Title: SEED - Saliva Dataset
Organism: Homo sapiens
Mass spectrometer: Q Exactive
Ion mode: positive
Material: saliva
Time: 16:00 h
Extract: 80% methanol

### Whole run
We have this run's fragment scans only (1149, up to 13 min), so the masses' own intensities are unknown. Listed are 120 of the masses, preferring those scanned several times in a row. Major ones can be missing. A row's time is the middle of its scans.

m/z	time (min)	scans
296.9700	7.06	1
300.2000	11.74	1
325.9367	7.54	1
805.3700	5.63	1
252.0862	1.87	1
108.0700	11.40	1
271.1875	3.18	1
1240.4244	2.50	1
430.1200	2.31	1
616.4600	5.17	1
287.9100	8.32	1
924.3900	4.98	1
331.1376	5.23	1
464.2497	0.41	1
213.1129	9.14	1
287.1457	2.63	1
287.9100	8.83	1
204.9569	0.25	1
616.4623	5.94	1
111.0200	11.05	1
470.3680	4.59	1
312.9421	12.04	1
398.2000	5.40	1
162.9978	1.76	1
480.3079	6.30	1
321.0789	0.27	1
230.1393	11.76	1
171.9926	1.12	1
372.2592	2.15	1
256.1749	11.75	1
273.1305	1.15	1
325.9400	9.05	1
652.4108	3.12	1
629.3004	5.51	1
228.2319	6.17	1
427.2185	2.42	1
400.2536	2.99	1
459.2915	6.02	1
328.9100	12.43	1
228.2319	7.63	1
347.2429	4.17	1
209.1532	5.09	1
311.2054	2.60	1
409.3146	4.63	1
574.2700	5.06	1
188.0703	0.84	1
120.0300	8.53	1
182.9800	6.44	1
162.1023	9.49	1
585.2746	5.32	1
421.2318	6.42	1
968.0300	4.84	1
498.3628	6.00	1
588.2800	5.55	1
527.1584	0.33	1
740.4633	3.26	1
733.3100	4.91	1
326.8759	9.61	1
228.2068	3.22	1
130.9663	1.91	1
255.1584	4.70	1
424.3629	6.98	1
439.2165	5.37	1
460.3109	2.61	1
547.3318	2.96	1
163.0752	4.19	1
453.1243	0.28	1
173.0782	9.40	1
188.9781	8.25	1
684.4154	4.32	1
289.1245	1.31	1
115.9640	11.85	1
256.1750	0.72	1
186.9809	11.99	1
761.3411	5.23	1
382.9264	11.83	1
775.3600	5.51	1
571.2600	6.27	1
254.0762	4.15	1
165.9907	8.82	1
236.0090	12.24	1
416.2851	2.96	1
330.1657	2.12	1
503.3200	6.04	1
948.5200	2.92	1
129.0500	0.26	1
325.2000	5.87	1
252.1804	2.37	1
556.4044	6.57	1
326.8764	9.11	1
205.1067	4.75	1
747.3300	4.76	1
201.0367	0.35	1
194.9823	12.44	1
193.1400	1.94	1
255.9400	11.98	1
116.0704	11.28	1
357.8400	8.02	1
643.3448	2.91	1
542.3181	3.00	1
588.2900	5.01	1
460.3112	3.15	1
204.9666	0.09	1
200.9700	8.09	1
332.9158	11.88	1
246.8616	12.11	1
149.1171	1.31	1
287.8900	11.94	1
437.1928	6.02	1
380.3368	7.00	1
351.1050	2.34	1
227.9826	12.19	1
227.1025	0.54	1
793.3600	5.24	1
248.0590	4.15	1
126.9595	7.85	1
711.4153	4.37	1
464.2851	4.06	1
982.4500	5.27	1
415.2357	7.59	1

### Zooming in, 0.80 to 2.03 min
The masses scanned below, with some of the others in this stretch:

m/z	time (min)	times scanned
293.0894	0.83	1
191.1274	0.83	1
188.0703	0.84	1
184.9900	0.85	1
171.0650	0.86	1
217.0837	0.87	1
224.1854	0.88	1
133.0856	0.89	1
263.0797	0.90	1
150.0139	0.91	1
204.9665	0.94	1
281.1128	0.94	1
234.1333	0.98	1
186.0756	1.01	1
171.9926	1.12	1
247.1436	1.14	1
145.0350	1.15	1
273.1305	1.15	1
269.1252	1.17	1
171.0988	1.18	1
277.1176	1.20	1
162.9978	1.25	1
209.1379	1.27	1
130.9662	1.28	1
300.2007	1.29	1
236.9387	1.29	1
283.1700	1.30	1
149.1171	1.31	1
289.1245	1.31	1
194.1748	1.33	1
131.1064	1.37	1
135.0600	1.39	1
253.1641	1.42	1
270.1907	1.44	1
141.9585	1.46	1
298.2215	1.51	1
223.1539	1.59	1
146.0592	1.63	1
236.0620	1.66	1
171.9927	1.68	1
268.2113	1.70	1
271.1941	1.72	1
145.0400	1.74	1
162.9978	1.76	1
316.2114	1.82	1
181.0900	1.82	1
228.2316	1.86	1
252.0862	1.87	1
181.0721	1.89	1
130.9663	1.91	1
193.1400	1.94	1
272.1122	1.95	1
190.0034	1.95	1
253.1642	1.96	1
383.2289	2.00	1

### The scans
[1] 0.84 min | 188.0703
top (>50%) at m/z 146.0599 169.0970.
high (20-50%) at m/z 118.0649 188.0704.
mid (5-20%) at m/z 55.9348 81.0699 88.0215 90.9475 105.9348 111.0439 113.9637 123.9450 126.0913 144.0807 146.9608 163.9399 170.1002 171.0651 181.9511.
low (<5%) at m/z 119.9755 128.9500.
Ion formula C11H10NO2+; adduct and structure open.
Fragment ions:
188.0704 C11H10NO2+ (precursor)
146.0599 C9H8NO+ (loss of C2H2O)
144.0807 C10H10N+ (loss of CO2)
118.0649 C8H8N+ (loss of C3H2O2)
111.0439 C6H7O2+ (loss of C5H3N)

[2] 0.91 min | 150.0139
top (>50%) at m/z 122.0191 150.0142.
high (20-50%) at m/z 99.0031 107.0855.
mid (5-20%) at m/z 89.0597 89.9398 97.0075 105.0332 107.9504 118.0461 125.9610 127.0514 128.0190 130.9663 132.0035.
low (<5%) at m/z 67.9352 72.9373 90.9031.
Losses from the precursor: H2O to 132.0035, CO to 122.0191.

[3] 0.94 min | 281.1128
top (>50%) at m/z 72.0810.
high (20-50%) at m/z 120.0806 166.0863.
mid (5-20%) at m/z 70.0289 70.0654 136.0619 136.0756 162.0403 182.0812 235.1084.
C13H17N2O5+; most likely C13H16N2O5 as [M+H]+. No structure assigned.
Chance of each structure for C13H16N2O5 [M+H]+:
Asp-Phe, NC(CC(=O)O)C(=O)NC(Cc1ccccc1)C(=O)O (0.14)
H-phe-asp-oh, NC(Cc1ccccc1)C(=O)NC(CC(=O)O)C(=O)O (0.05)
other (0.81)
Fragment ions:
235.1084 C12H15N2O3+ (loss of CH2O2)
182.0812 C9H12NO3+ (loss of C4H5NO2)
166.0863 C9H12NO2+
162.0403 C5H8NO5+
136.0756 C8H10NO+
120.0806 C8H10N+
72.0810 C4H10N+
70.0654 C4H8N+
70.0289 C3H4NO+

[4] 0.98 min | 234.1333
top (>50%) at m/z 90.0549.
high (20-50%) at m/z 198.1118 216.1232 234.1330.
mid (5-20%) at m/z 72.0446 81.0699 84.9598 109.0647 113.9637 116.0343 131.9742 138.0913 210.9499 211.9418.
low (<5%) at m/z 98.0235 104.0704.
C10H20NO5+; most likely C10H19NO5 as [M+H]+. No structure assigned.
Chance of each structure for C10H19NO5 [M+H]+:
CC(O)C(C)(C)C(O)C(=O)NCCC(=O)O (0.20)
CCC(C)(CO)C(O)C(=O)NCCC(=O)O (in silico) (0.10)
CC(C)(CCO)C(O)C(=O)NCCC(=O)O (0.03)
other (0.67)
Fragment ions:
234.1330 C10H20NO5+ (precursor)
216.1232 C10H18NO4+ (loss of H2O)
198.1118 C10H16NO3+ (loss of 2 H2O)
138.0913 C8H12NO+
116.0343 C4H6NO3+
109.0647 C7H9O+
104.0704 C4H10NO2+
98.0235 C4H4NO2+
90.0549 C3H8NO2+
81.0699 C6H9+
72.0446 C3H6NO+

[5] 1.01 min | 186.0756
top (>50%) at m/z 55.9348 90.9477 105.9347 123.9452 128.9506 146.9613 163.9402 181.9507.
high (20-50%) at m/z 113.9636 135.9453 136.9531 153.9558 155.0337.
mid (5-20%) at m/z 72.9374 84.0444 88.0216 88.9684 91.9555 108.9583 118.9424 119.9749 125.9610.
Likely inorganic or metal-containing ion.

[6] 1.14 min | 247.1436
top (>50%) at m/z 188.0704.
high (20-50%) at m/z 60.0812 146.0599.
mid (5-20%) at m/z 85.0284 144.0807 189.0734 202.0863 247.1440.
[M+H]+ of Hypaphorine (C14H18N2O2); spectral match. C[N+](C)(C)C(Cc1c[nH]c2ccccc12)C(=O)[O-].
Fragment ions:
247.1440 C14H19N2O2+ (precursor)
188.0704 C11H10NO2+ (loss of C3H9N)
146.0599 C9H8NO+
144.0807 C10H10N+
60.0812 C3H10N+ protonated trimethylamine

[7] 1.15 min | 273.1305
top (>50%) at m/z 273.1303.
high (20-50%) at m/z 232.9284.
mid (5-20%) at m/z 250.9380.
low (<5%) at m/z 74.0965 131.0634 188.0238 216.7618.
Likely inorganic or metal-containing ion. A better scan would help confirm this.

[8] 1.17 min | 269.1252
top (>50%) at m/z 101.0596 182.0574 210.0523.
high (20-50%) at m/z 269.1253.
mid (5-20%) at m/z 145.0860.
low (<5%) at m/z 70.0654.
Comes out with scan 6, and the two masses fit one molecule, C14H18N2O2, as [M+H]+ there and [M+Na]+ here. [M+Na]+ of C14H18N2O2; best candidate, uncertain: Hypaphorine, C[N+](C)(C)C(Cc1c[nH]c2ccccc12)C(=O)O. A better scan would help confirm this.
Chance of each structure:
Hypaphorine, C[N+](C)(C)C(Cc1c[nH]c2ccccc12)C(=O)O as [M+Na]+ (0.52)
3-(1H-indol-3-yl)-2-(propylamino)propanoic acid, CCCNC(Cc1c[nH]c2ccccc12)C(=O)O as [M+Na]+ (0.19)
3-(1H-indol-3-yl)-2-(propan-2-ylamino)propanoic acid, CC(C)NC(Cc1c[nH]c2ccccc12)C(=O)O as [M+Na]+ (0.03)
other (0.26)
Fragment ions:
269.1253 C14H18N2NaO2+ (precursor)
210.0523 C11H9NNaO2+ (loss of C3H9N)
182.0574 C10H9NNaO+ (loss of C4H9NO)
101.0596 C5H9O2+
70.0654 C4H8N+

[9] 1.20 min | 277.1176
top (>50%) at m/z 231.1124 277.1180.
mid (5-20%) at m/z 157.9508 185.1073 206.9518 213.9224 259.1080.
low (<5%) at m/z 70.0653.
C14H17N2O4+; most likely C14H16N2O4 as [M+H]+. No structure assigned.
Fragment ions:
277.1180 C14H17N2O4+ (precursor)
259.1080 C14H15N2O3+ (loss of H2O)
231.1124 C13H15N2O2+ (loss of CH2O2)
185.1073 C12H13N2+ (loss of C2H4O4)
70.0653 C4H8N+

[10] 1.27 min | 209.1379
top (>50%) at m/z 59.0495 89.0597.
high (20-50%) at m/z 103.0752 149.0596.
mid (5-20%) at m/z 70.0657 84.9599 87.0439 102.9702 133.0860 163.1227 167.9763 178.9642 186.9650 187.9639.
C9H21O5+; most likely C9H20O5 as [M+H]+. No structure assigned. Class: Organooxygen compounds.
Chance of each structure for C9H20O5 [M+H]+:
COCCOCCOCCOCCO (0.11)
2-[2-[2-(2-hydroxyethoxy)ethoxy]ethoxy]propan-1-ol, CC(CO)OCCOCCOCCO (in silico) (0.07)
3-[2-[2-(2-hydroxyethoxy)ethoxy]ethoxy]propan-1-ol, OCCCOCCOCCOCCO (in silico) (0.04)
other (0.78)
Fragment ions:
133.0860 C6H13O3+ (loss of C3H8O2)
103.0752 C5H11O2+
89.0597 C4H9O2+
87.0439 C4H7O2+
59.0495 C3H7O+

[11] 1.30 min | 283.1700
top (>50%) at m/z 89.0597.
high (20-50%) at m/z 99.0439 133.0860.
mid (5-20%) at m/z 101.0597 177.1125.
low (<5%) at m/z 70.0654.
Fragments with one fitting formula: 133.0860 C6H13O3+, 101.0597 C5H9O2+, 99.0439 C5H7O2+, 89.0597 C4H9O2+.

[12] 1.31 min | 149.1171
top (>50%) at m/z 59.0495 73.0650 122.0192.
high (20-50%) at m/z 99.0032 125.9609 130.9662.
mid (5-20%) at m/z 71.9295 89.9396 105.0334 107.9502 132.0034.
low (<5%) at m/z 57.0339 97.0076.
C7H17O3+; most likely C7H16O3 as [M+H]+. No structure assigned. Class: Organooxygen compounds.
Fragment ions:
73.0650 C4H9O+ (loss of C3H8O2)
59.0495 C3H7O+ (loss of C4H10O2)
57.0339 C3H5O+

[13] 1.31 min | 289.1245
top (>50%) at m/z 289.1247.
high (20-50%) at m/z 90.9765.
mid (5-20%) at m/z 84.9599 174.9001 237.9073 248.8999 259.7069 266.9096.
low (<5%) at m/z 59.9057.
Likely inorganic or metal-containing ion.

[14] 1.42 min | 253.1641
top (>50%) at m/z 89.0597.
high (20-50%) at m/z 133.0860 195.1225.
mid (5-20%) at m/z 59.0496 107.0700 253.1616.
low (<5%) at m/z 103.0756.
Ion formula C11H25O6+; adduct and structure open. Class: Organooxygen compounds.
Fragment ions:
253.1616 C11H25O6+ (precursor)
195.1225 C8H19O5+ (loss of C3H6O)
133.0860 C6H13O3+
107.0700 C4H11O3+
103.0756 C5H11O2+
89.0597 C4H9O2+
59.0496 C3H7O+

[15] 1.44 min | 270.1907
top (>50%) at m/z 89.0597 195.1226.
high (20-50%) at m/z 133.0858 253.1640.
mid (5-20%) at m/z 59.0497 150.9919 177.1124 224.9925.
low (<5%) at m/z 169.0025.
C11H28NO6+; most likely C11H24O6 as [M+NH4]+. No structure assigned. Class: Organooxygen compounds.
Chance of each structure for C11H24O6 [M+NH4]+:
CC(CO)OCCOCCOCCOCCO (in silico) (0.10)
CC(O)COCCOCCOCCOCCO (0.10)
2,5,8,11,14-Pentaoxahexadecan-16-ol, COCCOCCOCCOCCOCCO (0.07)
other (0.73)
Fragment ions:
253.1640 C11H25O6+ (loss of NH3)
195.1226 C8H19O5+ (loss of C3H9NO)
177.1124 C8H17O4+
133.0858 C6H13O3+
89.0597 C4H9O2+
59.0497 C3H7O+

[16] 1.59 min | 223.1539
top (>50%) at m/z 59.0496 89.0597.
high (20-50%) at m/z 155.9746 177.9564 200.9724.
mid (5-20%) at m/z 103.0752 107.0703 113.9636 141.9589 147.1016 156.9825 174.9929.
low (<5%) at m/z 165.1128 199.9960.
C10H23O5+; most likely C10H22O5 as [M+H]+. No structure assigned. Class: Organooxygen compounds.
Chance of each structure for C10H22O5 [M+H]+:
2-[2-[2-(2-hydroxyethoxy)ethoxy]propoxy]propan-1-ol, CC(CO)OCC(C)OCCOCCO (0.23)
CC(O)COC(C)COCCOCCO (in silico) (0.08)
other (0.69)
Fragment ions:
165.1128 C7H17O4+ (loss of C3H6O)
147.1016 C7H15O3+ (loss of C3H8O2)
107.0703 C4H11O3+
103.0752 C5H11O2+
89.0597 C4H9O2+
59.0496 C3H7O+

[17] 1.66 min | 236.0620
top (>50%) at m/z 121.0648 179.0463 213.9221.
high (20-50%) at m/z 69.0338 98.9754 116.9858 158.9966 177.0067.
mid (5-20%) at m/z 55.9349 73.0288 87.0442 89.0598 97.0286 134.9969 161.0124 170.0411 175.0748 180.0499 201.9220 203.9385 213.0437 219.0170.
No annotation.

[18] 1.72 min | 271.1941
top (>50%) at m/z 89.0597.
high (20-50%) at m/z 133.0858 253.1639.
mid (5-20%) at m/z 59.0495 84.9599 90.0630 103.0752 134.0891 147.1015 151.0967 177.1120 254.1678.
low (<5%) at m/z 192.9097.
Fragments with one fitting formula: 59.0495 C3H7O+.

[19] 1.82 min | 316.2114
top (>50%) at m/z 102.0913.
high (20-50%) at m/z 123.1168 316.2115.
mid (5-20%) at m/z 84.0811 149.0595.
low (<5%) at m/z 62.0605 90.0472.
C16H30NO5+; most likely C16H29NO5 as [M+H]+. No structure assigned.
Chance of each structure for C16H29NO5 [M+H]+:
COC(=O)CCC(=O)OCCN1C(C)(C)CC(O)CC1(C)C (0.10)
CC1(C)CC(OC(=O)CCCC(=O)O)CC(C)(C)N1CCO (in silico) (0.04)
COC(=O)CCC(=O)OC1CC(C)(C)N(CCO)C(C)(C)C1 (in silico) (0.04)
other (0.82)
Fragment ions:
316.2115 C16H30NO5+ (precursor)
149.0595 C9H9O2+
123.1168 C9H15+
102.0913 C5H12NO+
84.0811 C5H10N+
62.0605 C2H8NO+

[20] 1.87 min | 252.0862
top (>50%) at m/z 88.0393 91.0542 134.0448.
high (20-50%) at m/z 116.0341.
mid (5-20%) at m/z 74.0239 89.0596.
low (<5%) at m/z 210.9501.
Level 2: Phenylacetylaspartic acid | C12H13NO5 | [M+H]+ | O=C(O)CC(NC(=O)Cc1ccccc1)C(=O)O Regioisomers cannot be ruled out by MS2.
Fragment ions:
134.0448 C4H8NO4+
116.0341 C4H6NO3+
91.0542 C7H7+ benzyl/tropylium
88.0393 C3H6NO2+
74.0239 C2H4NO2+

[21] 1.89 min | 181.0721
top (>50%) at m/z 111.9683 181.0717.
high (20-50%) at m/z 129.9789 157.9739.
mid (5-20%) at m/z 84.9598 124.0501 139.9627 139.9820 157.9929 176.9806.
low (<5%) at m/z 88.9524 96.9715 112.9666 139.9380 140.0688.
Best ion formula, uncertain: C7H9N4O2+. Some main peaks are unassigned, so the spectrum may be mixed.

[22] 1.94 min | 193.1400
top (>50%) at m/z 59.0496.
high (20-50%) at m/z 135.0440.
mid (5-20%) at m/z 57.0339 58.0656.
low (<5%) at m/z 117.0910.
Unassigned.

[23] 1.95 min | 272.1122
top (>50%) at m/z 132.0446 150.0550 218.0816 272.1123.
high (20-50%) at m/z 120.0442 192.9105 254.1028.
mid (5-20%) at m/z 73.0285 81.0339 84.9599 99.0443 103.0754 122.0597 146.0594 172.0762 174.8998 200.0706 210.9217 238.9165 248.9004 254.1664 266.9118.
[M+H]+ of C12H17NO6; best candidate, uncertain: O=C(O)c1ccccc1NCC(O)C(O)C(O)CO.
Chance of each structure for C12H17NO6 [M+H]+:
O=C(O)c1ccccc1NCC(O)C(O)C(O)CO (0.66)
other (0.34)
Fragment ions:
272.1123 C12H18NO6+ (precursor)
254.1028 C12H16NO5+ (loss of H2O)
218.0816 C12H12NO3+ (loss of 3 H2O)
200.0706 C12H10NO2+
172.0762 C11H10NO+
150.0550 C8H8NO2+
146.0594 C9H8NO+
132.0446 C8H6NO+
122.0597 C7H8NO+
120.0442 C7H6NO+
103.0754 C5H11O2+
99.0443 C5H7O2+
81.0339 C5H5O+
73.0285 C3H5O2+

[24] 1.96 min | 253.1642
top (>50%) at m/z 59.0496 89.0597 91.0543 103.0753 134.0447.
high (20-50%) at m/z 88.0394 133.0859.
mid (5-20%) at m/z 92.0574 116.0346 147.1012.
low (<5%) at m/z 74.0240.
[M+H]+ of C11H24O6, probably 2,5,8,11,14-Pentaoxahexadecan-16-ol, COCCOCCOCCOCCOCCO. Class: Organooxygen compounds.
Chance of each structure for C11H24O6 [M+H]+:
2,5,8,11,14-Pentaoxahexadecan-16-ol, COCCOCCOCCOCCOCCO (0.88)
other (0.12)
Fragment ions:
147.1012 C7H15O3+
133.0859 C6H13O3+
103.0753 C5H11O2+
91.0543 C7H7+
89.0597 C4H9O2+
59.0496 C3H7O+

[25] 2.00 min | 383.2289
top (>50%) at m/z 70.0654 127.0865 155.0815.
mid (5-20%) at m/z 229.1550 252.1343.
C18H31N4O5+; most likely C18H30N4O5 as [M+H]+. No structure assigned.
Chance of each structure for C18H30N4O5 [M+H]+:
CC(C)CC(NC(=O)C1CCCN1C(=O)C1CCCN1C(=O)CN)C(=O)O (in silico) (0.10)
CCC(C)C(NC(=O)C1CCCN1C(=O)C1CCCN1C(=O)CN)C(=O)O (in silico) (0.06)
other (0.84)
Fragment ions:
252.1343 C12H18N3O3+
229.1550 C11H21N2O3+
155.0815 C7H11N2O2+
127.0865 C6H11N2O+
70.0654 C4H8N+

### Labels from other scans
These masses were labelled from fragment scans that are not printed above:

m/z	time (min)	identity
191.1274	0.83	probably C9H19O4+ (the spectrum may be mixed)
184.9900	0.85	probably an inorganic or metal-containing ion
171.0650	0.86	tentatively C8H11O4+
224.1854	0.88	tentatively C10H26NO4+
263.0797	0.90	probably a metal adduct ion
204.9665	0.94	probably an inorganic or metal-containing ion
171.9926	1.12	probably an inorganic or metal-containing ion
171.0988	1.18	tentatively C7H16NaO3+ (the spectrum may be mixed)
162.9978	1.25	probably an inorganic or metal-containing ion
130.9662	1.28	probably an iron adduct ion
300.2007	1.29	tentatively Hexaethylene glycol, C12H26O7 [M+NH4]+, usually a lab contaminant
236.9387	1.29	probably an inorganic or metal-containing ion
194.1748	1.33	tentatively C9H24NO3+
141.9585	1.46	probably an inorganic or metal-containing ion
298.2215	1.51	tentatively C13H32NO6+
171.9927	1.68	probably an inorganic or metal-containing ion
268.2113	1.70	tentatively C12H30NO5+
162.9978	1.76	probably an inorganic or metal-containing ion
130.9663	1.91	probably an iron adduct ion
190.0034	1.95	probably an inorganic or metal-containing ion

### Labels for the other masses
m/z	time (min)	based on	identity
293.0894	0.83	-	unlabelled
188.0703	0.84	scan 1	C11H10NO2+
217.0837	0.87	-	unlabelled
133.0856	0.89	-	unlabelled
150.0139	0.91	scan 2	unlabelled
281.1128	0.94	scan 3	probably C13H16N2O5 [M+H]+
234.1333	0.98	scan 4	probably C10H19NO5 [M+H]+
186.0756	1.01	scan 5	probably an inorganic or metal-containing ion
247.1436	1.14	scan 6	putatively Hypaphorine, C14H18N2O2 [M+H]+
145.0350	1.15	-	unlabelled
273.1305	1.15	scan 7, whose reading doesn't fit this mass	unlabelled
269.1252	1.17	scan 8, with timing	probably [M+Na]+ of the molecule that gives 247.1436 (putatively Hypaphorine)
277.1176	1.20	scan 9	probably C14H16N2O4 [M+H]+
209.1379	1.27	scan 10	probably C9H20O5 [M+H]+
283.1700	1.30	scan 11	unlabelled
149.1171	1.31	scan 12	probably C7H16O3 [M+H]+
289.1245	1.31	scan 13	probably an inorganic or metal-containing ion
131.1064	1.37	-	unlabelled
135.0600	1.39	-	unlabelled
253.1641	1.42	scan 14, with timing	probably [M+H]+ of the molecule that gives 270.1907 (C11H24O6)
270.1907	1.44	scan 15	probably C11H24O6 [M+NH4]+
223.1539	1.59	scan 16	probably C10H22O5 [M+H]+
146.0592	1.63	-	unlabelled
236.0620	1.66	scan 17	unlabelled
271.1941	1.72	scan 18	unlabelled
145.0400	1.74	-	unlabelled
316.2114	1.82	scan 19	probably C16H29NO5 [M+H]+
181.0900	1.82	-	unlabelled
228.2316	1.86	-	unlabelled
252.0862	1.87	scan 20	putatively Phenylacetylaspartic acid, C12H13NO5 [M+H]+
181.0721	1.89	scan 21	tentatively C7H9N4O2+ (the spectrum may be mixed)
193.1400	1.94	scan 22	unlabelled
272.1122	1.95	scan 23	tentatively O=C(O)c1ccccc1NCC(O)C(O)C(O)CO, C12H17NO6 [M+H]+
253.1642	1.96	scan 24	likely 2,5,8,11,14-Pentaoxahexadecan-16-ol, C11H24O6 [M+H]+, usually a lab contaminant
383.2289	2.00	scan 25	probably C18H30N4O5 [M+H]+

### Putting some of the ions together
- At 1.14 min, 2 masses probably come from one molecule, putatively Hypaphorine (C14H18N2O2): 247.1436 [M+H]+ and 269.1252 [M+Na]+.
- At 1.44 min, 2 masses probably come from one molecule, C11H24O6: 270.1907 [M+NH4]+ and 253.1641 [M+H]+.